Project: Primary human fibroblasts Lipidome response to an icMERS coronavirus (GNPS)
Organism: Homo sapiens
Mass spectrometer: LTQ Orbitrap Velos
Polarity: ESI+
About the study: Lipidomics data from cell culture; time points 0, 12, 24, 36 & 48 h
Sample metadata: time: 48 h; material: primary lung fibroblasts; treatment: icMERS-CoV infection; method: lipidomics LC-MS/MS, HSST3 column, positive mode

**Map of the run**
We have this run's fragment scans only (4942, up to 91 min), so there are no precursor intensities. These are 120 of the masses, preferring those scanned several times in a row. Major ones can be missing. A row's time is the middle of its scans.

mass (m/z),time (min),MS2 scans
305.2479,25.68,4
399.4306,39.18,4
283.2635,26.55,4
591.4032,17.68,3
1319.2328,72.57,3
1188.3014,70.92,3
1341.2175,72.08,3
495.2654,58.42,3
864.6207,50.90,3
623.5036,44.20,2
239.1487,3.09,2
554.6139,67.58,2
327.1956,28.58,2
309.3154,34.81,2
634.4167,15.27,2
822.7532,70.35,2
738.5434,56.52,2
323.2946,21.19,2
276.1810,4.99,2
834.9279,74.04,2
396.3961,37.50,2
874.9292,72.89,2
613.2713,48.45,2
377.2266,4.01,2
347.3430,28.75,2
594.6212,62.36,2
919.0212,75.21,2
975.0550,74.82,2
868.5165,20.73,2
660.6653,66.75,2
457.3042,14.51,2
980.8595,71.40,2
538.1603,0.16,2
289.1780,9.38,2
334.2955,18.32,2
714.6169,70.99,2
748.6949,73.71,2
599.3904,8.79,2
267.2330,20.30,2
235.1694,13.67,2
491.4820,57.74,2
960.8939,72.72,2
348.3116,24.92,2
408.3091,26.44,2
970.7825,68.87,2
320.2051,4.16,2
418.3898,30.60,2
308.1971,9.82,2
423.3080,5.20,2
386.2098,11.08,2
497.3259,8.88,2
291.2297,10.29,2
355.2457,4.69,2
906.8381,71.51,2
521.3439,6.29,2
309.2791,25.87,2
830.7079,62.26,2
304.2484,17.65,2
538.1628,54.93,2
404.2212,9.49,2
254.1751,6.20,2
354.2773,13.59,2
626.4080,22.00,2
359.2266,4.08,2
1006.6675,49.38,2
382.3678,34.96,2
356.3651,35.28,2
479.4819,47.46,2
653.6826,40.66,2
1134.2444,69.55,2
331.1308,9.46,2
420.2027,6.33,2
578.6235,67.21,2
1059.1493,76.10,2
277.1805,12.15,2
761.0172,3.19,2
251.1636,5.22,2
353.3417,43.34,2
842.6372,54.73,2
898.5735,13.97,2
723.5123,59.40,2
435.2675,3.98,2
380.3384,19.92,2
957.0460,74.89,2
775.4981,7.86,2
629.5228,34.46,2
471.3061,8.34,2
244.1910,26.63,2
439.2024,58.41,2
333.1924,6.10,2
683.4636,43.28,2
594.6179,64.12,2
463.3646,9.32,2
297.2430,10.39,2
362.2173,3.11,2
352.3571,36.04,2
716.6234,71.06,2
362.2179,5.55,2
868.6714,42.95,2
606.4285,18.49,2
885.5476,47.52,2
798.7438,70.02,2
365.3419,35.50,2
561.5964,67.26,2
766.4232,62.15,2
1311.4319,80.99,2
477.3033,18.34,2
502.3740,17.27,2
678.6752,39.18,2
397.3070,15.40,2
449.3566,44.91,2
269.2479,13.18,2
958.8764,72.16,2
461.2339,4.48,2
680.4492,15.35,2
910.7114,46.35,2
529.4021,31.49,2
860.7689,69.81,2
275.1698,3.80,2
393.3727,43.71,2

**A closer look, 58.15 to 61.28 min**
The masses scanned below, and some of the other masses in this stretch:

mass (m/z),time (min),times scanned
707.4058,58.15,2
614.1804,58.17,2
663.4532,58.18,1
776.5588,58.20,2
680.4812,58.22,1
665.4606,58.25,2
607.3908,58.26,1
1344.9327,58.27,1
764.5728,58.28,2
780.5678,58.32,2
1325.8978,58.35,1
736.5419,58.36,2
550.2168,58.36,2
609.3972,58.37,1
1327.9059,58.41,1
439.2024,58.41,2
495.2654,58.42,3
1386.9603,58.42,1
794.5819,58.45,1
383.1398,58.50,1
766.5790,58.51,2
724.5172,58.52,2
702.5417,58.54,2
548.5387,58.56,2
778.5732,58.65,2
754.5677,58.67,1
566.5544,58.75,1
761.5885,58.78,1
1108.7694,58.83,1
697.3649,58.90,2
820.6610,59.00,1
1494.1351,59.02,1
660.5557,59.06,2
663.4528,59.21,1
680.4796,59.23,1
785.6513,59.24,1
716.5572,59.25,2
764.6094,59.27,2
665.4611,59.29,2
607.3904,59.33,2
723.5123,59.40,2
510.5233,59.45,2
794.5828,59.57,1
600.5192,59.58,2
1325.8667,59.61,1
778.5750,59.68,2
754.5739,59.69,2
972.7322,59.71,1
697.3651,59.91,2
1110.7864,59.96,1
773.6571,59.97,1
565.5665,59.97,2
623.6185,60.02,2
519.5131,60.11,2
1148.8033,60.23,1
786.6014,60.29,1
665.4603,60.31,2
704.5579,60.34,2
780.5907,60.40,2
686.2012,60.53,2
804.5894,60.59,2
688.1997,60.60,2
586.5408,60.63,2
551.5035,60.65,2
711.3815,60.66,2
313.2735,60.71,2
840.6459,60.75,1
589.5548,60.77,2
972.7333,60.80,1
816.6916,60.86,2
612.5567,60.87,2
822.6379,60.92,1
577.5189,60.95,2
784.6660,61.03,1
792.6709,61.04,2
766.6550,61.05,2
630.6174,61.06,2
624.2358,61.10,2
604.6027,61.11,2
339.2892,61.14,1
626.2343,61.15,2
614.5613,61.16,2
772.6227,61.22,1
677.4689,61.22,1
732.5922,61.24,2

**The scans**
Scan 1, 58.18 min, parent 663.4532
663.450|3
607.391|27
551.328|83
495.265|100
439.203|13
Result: Likely Tris(2,4-di-tert-butylphenyl)phosphate, CC(C)(C)c1ccc(OP(=O)(Oc2ccc(C(C)(C)C)cc2C(C)(C)C)Oc2ccc(C(C)(C)C)cc2C(C)(C)C)c(C(C)(C)C)c1 or a close isomer (C42H63O4P, [M+H]+). Likely class: Organic phosphoric acids and derivatives.
Fragment ions:
- 439.203 C26H32O4P+
- 495.265 C30H40O4P+
- 551.328 C34H48O4P+
- 607.391 C38H56O4P+
- 663.450 C42H64O4P+ (precursor)
Possible structures for C42H63O4P [M+H]+ (probability):
- Tris(2,4-di-tert-butylphenyl)phosphate, CC(C)(C)c1ccc(OP(=O)(Oc2ccc(C(C)(C)C)cc2C(C)(C)C)Oc2ccc(C(C)(C)C)cc2C(C)(C)C)c(C(C)(C)C)c1, p=40%
- tris(3,5-ditert-butylphenyl) phosphate, CC(C)(C)c1cc(OP(=O)(Oc2cc(C(C)(C)C)cc(C(C)(C)C)c2)Oc2cc(C(C)(C)C)cc(C(C)(C)C)c2)cc(C(C)(C)C)c1, p=4%
- none of these, p=56%

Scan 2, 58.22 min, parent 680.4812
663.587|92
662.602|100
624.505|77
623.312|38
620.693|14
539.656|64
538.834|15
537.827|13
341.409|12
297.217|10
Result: Ion formula probably C42H67NO4P+. Another ion of the same compound would help confirm this. Some main peaks are unassigned, so the spectrum may be mixed.

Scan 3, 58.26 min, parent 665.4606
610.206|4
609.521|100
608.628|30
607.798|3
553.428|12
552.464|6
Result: Ion formula probably C42H64O4P+. What was isolated is the M+2 isotope of that ion.

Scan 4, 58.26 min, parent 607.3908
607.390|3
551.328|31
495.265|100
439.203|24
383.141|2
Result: C38H56O4P+; most likely C38H55O4P as [M+H]+. No structure assigned. Likely class: Organic phosphoric acids and derivatives.
Fragment ions:
- 439.203 C26H32O4P+
- 495.265 C30H40O4P+
- 551.328 C34H48O4P+
- 607.390 C38H56O4P+ (precursor)
Possible structures for C38H55O4P [M+H]+ (probability):
- CC(C)(C)c1ccc(OP(=O)(Oc2ccc(C(C)(C)C)cc2C(C)(C)C)Oc2ccc(C(C)(C)C)cc2C(C)(C)C)cc1 (in silico), p=16%
- (2-tert-butylphenyl) bis(2,4-ditert-butylphenyl) phosphate, CC(C)(C)c1ccc(OP(=O)(Oc2ccccc2C(C)(C)C)Oc2ccc(C(C)(C)C)cc2C(C)(C)C)c(C(C)(C)C)c1, p=4%
- none of these, p=80%

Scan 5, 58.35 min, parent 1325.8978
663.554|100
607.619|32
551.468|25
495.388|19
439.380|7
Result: Ion formula probably C84H127O8P2+. Another ion of the same compound would help confirm this. Some main peaks are unassigned, so the spectrum may be mixed.

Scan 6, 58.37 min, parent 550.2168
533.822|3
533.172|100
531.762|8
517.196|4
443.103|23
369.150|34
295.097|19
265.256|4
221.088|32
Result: Reads as siloxane background ion. A better scan would help confirm this.

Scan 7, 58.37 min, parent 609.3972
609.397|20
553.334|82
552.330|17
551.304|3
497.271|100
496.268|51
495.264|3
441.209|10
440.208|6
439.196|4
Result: Ion formula probably C38H56O4P+. What was isolated is the M+2 isotope of that ion.

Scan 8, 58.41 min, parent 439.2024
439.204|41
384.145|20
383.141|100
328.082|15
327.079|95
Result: C26H32O4P+; most likely C26H31O4P as [M+H]+. No structure assigned.
Fragment ions:
- 327.079 C18H16O4P+
- 383.141 C22H24O4P+
- 439.204 C26H32O4P+ (precursor)

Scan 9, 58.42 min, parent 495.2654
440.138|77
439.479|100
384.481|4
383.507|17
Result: Composition C30H40O4P+; not identified further. A better scan would help confirm this. Some main peaks are unassigned, so the spectrum may be mixed.

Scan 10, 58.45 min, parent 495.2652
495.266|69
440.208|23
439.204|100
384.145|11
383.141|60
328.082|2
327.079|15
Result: [M+H]+ of C30H39O4P; a weak lead is tris(4-tert-butylphenyl) phosphate, CC(C)(C)c1ccc(OP(=O)(Oc2ccc(C(C)(C)C)cc2)Oc2ccc(C(C)(C)C)cc2)cc1 or something close to it. Likely class: Organic phosphoric acids and derivatives.
Fragment ions:
- 327.079 C18H16O4P+
- 383.141 C22H24O4P+
- 439.204 C26H32O4P+
- 495.266 C30H40O4P+ (precursor)
Possible structures for C30H39O4P [M+H]+ (probability):
- tris(4-tert-butylphenyl) phosphate, CC(C)(C)c1ccc(OP(=O)(Oc2ccc(C(C)(C)C)cc2)Oc2ccc(C(C)(C)C)cc2)cc1, p=43%
- Tris(tert-butylphenyl) phosphate, CC(C)(C)c1ccccc1OP(=O)(Oc1ccccc1C(C)(C)C)Oc1ccccc1C(C)(C)C, p=9%
- tris[4-(2-methylpropyl)phenyl] phosphate, CC(C)Cc1ccc(OP(=O)(Oc2ccc(CC(C)C)cc2)Oc2ccc(CC(C)C)cc2)cc1, p=6%
- none of these, p=42%

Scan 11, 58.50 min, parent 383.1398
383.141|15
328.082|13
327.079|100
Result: C22H24O4P+; most likely C22H23O4P as [M+H]+. No structure assigned. A better scan would help confirm this.
Fragment ions:
- 327.079 C18H16O4P+
- 383.141 C22H24O4P+ (precursor)
Possible structures for C22H23O4P [M+H]+ (probability):
- (2-tert-butylphenyl) diphenyl phosphate, CC(C)(C)c1ccccc1OP(=O)(Oc1ccccc1)Oc1ccccc1, p=25%
- (4-tert-butylphenyl) diphenyl phosphate, CC(C)(C)c1ccc(OP(=O)(Oc2ccccc2)Oc2ccccc2)cc1, p=18%
- none of these, p=57%

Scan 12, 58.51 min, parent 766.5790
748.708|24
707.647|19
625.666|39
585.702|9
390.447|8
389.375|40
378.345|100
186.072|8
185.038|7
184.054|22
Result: Ion formula probably C44H81NO7P+. A better scan would help confirm this. Some main peaks are unassigned, so the spectrum may be mixed.

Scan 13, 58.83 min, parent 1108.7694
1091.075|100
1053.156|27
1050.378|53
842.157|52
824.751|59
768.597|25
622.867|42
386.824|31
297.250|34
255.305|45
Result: Ion formula probably C58H110NO18+. Some main peaks are unassigned, so the spectrum may be mixed.

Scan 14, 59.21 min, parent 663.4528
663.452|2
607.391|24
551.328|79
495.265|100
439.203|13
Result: Likely Tris(2,4-di-tert-butylphenyl)phosphate, CC(C)(C)c1ccc(OP(=O)(Oc2ccc(C(C)(C)C)cc2C(C)(C)C)Oc2ccc(C(C)(C)C)cc2C(C)(C)C)c(C(C)(C)C)c1 or a close isomer (C42H63O4P, [M+H]+). Likely class: Organic phosphoric acids and derivatives.
Fragment ions:
- 439.203 C26H32O4P+
- 495.265 C30H40O4P+
- 551.328 C34H48O4P+
- 607.391 C38H56O4P+
- 663.452 C42H64O4P+ (precursor)
Possible structures for C42H63O4P [M+H]+ (probability):
- Tris(2,4-di-tert-butylphenyl)phosphate, CC(C)(C)c1ccc(OP(=O)(Oc2ccc(C(C)(C)C)cc2C(C)(C)C)Oc2ccc(C(C)(C)C)cc2C(C)(C)C)c(C(C)(C)C)c1, p=40%
- tris(3,5-ditert-butylphenyl) phosphate, CC(C)(C)c1cc(OP(=O)(Oc2cc(C(C)(C)C)cc(C(C)(C)C)c2)Oc2cc(C(C)(C)C)cc(C(C)(C)C)c2)cc(C(C)(C)C)c1, p=4%
- none of these, p=56%

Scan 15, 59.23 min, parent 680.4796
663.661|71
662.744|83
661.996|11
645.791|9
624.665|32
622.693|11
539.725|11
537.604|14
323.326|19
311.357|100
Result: Ion formula probably C42H67NO4P+. Another ion of the same compound would help confirm this. Some main peaks are unassigned, so the spectrum may be mixed.

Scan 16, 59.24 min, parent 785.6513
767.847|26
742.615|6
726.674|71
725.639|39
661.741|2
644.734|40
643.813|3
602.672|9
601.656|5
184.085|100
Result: Ion formula probably C45H90N2O6P+. A better scan would help confirm this.

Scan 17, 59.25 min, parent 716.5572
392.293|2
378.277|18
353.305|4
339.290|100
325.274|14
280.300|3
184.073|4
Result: C40H79NO7P+; most likely C40H78NO7P as [M+H]+. No structure assigned. Likely class: Glycerophospholipids.
Fragment ions:
- 325.274 C20H37O3+
- 339.290 C21H39O3+
- 353.305 C22H41O3+

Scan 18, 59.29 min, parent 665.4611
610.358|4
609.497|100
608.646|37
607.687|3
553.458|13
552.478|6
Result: Ion formula probably C42H64O4P+. What was isolated is the M+2 isotope of that ion.

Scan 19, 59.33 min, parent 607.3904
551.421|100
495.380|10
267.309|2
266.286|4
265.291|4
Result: Ion formula probably C38H56O4P+. A better scan would help confirm this. Some main peaks are unassigned, so the spectrum may be mixed.

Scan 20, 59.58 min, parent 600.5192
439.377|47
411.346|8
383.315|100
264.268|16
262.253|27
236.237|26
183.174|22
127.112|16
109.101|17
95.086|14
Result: Composition C35H70NO6+; not identified further. Likely class: Glycerolipids.
Fragment ions:
- 95.086 C7H11+
- 109.101 C8H13+
- 127.112 C8H15O+
- 183.174 C12H23O+
- 236.237 C16H30N+
- 262.253 C18H32N+
- 264.268 C18H34N+
- 383.315 C23H43O4+
- 411.346 C25H47O4+
- 439.377 C27H51O4+

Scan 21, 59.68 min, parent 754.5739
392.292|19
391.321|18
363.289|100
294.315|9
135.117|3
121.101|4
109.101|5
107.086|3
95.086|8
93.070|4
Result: Composition C43H81NO7P+; not identified further. Likely class: Glycerophospholipids.
Fragment ions:
- 95.086 C7H11+
- 109.101 C8H13+
- 121.101 C9H13+
- 294.315 C20H40N+
- 363.289 C23H39O3+
- 391.321 C25H43O3+

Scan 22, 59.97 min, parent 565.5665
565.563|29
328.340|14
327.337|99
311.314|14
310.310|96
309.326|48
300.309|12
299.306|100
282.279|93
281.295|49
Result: C36H73N2O2+; most likely C36H72N2O2 as [M+H]+. No structure assigned. Likely class: Fatty Acyls.
Fragment ions:
- 281.295 C18H37N2+
- 282.279 C18H36NO+
- 299.306 C18H39N2O+
- 309.326 C20H41N2+
- 310.310 C20H40NO+
- 327.337 C20H43N2O+
- 565.563 C36H73N2O2+ (precursor)
Possible structures for C36H72N2O2 [M+H]+ (probability):
- N-[2-(hexadecanoylamino)ethyl]octadecanamide, CCCCCCCCCCCCCCCCCC(=O)NCCNC(=O)CCCCCCCCCCCCCCC, p=53%
- none of these, p=47%

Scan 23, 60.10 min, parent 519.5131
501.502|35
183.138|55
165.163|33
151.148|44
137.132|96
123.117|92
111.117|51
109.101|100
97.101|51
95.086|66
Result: Ion formula probably C35H67O2+.
Fragment ions:
- 95.086 C7H11+
- 97.101 C7H13+
- 109.101 C8H13+
- 111.117 C8H15+
- 123.117 C9H15+
- 137.132 C10H17+
- 151.148 C11H19+
- 165.163 C12H21+
- 183.138 C11H19O2+
- 501.502 C35H65O+

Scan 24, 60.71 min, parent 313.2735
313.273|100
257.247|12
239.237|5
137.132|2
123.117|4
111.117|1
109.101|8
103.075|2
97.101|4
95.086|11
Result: Composition C19H37O3+; not identified further. Likely class: Glycerolipids.
Fragment ions:
- 95.086 C7H11+
- 97.101 C7H13+
- 103.075 C5H11O2+
- 109.101 C8H13+
- 111.117 C8H15+
- 123.117 C9H15+
- 137.132 C10H17+
- 239.237 C16H31O+
- 257.247 C16H33O2+
- 313.273 C19H37O3+ (precursor)

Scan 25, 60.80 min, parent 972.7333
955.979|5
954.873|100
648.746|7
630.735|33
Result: Composition C54H102NO13+; not identified further. A better scan would help confirm this. Some main peaks are unassigned, so the spectrum may be mixed.

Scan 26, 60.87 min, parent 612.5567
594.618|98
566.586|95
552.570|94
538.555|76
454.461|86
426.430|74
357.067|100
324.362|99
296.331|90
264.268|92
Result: Composition C37H74NO5+; not identified further.
Fragment ions:
- 264.268 C18H34N+
- 296.331 C20H42N+
- 324.362 C22H46N+
- 426.430 C27H56NO2+
- 454.461 C29H60NO2+
- 538.555 C35H72NO2+

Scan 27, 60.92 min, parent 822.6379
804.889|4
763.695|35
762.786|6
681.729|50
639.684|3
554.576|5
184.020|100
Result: Ion formula probably C48H89NO7P+. A better scan would help confirm this. Some main peaks are unassigned, so the spectrum may be mixed.

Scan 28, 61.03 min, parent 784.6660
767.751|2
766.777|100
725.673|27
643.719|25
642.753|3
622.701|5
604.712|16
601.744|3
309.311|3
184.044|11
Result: Ion formula probably C46H90NO8+. A better scan would help confirm this. Some main peaks are unassigned, so the spectrum may be mixed.

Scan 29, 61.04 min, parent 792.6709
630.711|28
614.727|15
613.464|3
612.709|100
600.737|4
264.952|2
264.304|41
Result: Composition C48H90NO7+; not identified further. A better scan would help confirm this. Some main peaks are unassigned, so the spectrum may be mixed.

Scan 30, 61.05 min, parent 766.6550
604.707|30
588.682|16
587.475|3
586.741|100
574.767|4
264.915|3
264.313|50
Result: Composition C46H88NO7+; not identified further. A better scan would help confirm this. Some main peaks are unassigned, so the spectrum may be mixed.

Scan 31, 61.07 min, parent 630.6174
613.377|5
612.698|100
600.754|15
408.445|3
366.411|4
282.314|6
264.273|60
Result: Composition C42H80NO2+; not identified further. A better scan would help confirm this. Some main peaks are unassigned, so the spectrum may be mixed.

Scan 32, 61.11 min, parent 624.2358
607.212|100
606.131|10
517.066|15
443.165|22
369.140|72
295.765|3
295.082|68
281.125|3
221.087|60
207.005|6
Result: Reads as siloxane background ion. A better scan would help confirm this.

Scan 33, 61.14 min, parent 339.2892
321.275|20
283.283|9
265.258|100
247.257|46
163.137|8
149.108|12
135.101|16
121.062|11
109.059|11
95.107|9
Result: Ion formula probably C21H39O3+.

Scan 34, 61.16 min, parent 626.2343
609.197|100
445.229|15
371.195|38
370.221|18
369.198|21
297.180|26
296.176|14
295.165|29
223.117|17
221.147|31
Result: Reads as siloxane background ion. A better scan would help confirm this.

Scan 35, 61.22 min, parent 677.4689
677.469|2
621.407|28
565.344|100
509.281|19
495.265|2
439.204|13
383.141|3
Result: Ion formula probably C43H66O4P+.
Fragment ions:
- 439.204 C26H32O4P+
- 509.281 C31H42O4P+
- 565.344 C35H50O4P+
- 621.407 C39H58O4P+
- 677.469 C43H66O4P+ (precursor)

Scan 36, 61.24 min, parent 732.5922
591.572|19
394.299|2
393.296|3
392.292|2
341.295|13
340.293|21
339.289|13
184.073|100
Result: Ion formula probably C41H83NO7P+. Likely class: Glycerophospholipids.
Fragment ions:
- 184.073 C5H15NO4P+
- 339.289 C21H39O3+
- 591.572 C39H75O3+

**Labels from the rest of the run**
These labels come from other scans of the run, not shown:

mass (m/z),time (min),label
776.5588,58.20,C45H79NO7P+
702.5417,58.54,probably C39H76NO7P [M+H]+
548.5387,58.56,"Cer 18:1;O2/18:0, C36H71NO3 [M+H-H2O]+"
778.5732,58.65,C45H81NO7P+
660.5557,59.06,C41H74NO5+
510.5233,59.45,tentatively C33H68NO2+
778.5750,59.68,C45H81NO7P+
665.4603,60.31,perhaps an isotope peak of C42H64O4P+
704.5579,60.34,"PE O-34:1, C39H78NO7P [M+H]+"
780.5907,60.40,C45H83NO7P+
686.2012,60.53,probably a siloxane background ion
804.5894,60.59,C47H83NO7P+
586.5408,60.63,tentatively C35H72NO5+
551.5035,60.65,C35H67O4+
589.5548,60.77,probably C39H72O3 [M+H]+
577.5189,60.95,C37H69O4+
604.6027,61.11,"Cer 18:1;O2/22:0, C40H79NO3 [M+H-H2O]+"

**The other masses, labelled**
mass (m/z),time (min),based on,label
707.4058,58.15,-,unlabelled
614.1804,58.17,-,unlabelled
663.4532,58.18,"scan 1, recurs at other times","likely Tris(2,4-di-tert-butylphenyl)phosphate or an isomer, C42H63O4P [M+H]+, usually a lab contaminant (perhaps background, or a peak's tail)"
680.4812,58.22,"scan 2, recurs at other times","tentatively C42H67NO4P+ (the spectrum may be mixed) (perhaps background, or a peak's tail)"
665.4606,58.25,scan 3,perhaps an isotope peak of C42H64O4P+
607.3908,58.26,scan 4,probably C38H55O4P [M+H]+
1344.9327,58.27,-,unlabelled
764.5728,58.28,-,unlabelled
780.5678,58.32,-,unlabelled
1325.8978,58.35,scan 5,tentatively C84H127O8P2+ (the spectrum may be mixed)
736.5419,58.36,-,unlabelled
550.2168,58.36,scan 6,probably a siloxane background ion
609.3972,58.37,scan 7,perhaps an isotope peak of C38H56O4P+
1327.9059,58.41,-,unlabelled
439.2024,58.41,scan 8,probably C26H31O4P [M+H]+
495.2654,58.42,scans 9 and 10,"tentatively tris(4-tert-butylphenyl) phosphate or an isomer, C30H39O4P [M+H]+, usually a lab contaminant"
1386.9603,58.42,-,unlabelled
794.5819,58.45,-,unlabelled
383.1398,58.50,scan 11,probably C22H23O4P [M+H]+
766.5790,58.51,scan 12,tentatively C44H81NO7P+ (the spectrum may be mixed)
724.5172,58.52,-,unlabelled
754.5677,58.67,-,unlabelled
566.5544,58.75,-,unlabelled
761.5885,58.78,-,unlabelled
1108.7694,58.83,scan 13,tentatively C58H110NO18+ (the spectrum may be mixed)
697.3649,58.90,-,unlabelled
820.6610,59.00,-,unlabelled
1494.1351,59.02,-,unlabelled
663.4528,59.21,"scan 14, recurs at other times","likely Tris(2,4-di-tert-butylphenyl)phosphate or an isomer, C42H63O4P [M+H]+, usually a lab contaminant (perhaps background, or a peak's tail)"
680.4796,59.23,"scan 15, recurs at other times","tentatively C42H67NO4P+ (the spectrum may be mixed) (perhaps background, or a peak's tail)"
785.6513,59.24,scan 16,tentatively C45H90N2O6P+
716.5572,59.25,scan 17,probably C40H78NO7P [M+H]+
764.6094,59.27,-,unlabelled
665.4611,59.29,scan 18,perhaps an isotope peak of C42H64O4P+
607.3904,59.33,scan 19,tentatively C38H56O4P+ (the spectrum may be mixed)
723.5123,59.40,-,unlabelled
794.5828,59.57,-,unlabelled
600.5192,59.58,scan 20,C35H70NO6+
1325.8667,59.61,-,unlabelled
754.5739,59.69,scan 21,C43H81NO7P+
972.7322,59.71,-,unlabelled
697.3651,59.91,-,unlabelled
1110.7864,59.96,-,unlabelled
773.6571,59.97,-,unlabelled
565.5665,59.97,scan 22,probably C36H72N2O2 [M+H]+
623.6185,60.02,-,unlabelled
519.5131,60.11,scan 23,tentatively C35H67O2+
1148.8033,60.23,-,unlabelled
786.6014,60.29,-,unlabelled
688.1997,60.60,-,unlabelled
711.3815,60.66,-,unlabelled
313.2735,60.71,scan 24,C19H37O3+
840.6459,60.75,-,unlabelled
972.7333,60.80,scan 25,probably C54H102NO13+ (the spectrum may be mixed)
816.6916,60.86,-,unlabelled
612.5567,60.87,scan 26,C37H74NO5+
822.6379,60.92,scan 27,tentatively C48H89NO7P+ (the spectrum may be mixed)
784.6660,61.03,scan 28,tentatively C46H90NO8+ (the spectrum may be mixed)
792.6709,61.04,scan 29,probably C48H90NO7+ (the spectrum may be mixed)
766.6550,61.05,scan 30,probably C46H88NO7+ (the spectrum may be mixed)
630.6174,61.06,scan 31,probably C42H80NO2+ (the spectrum may be mixed)
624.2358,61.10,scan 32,probably a siloxane background ion
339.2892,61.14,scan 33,tentatively C21H39O3+
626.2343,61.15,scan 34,probably a siloxane background ion
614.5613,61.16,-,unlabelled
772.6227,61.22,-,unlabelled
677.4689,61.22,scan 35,tentatively C43H66O4P+
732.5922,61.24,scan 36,tentatively C41H83NO7P+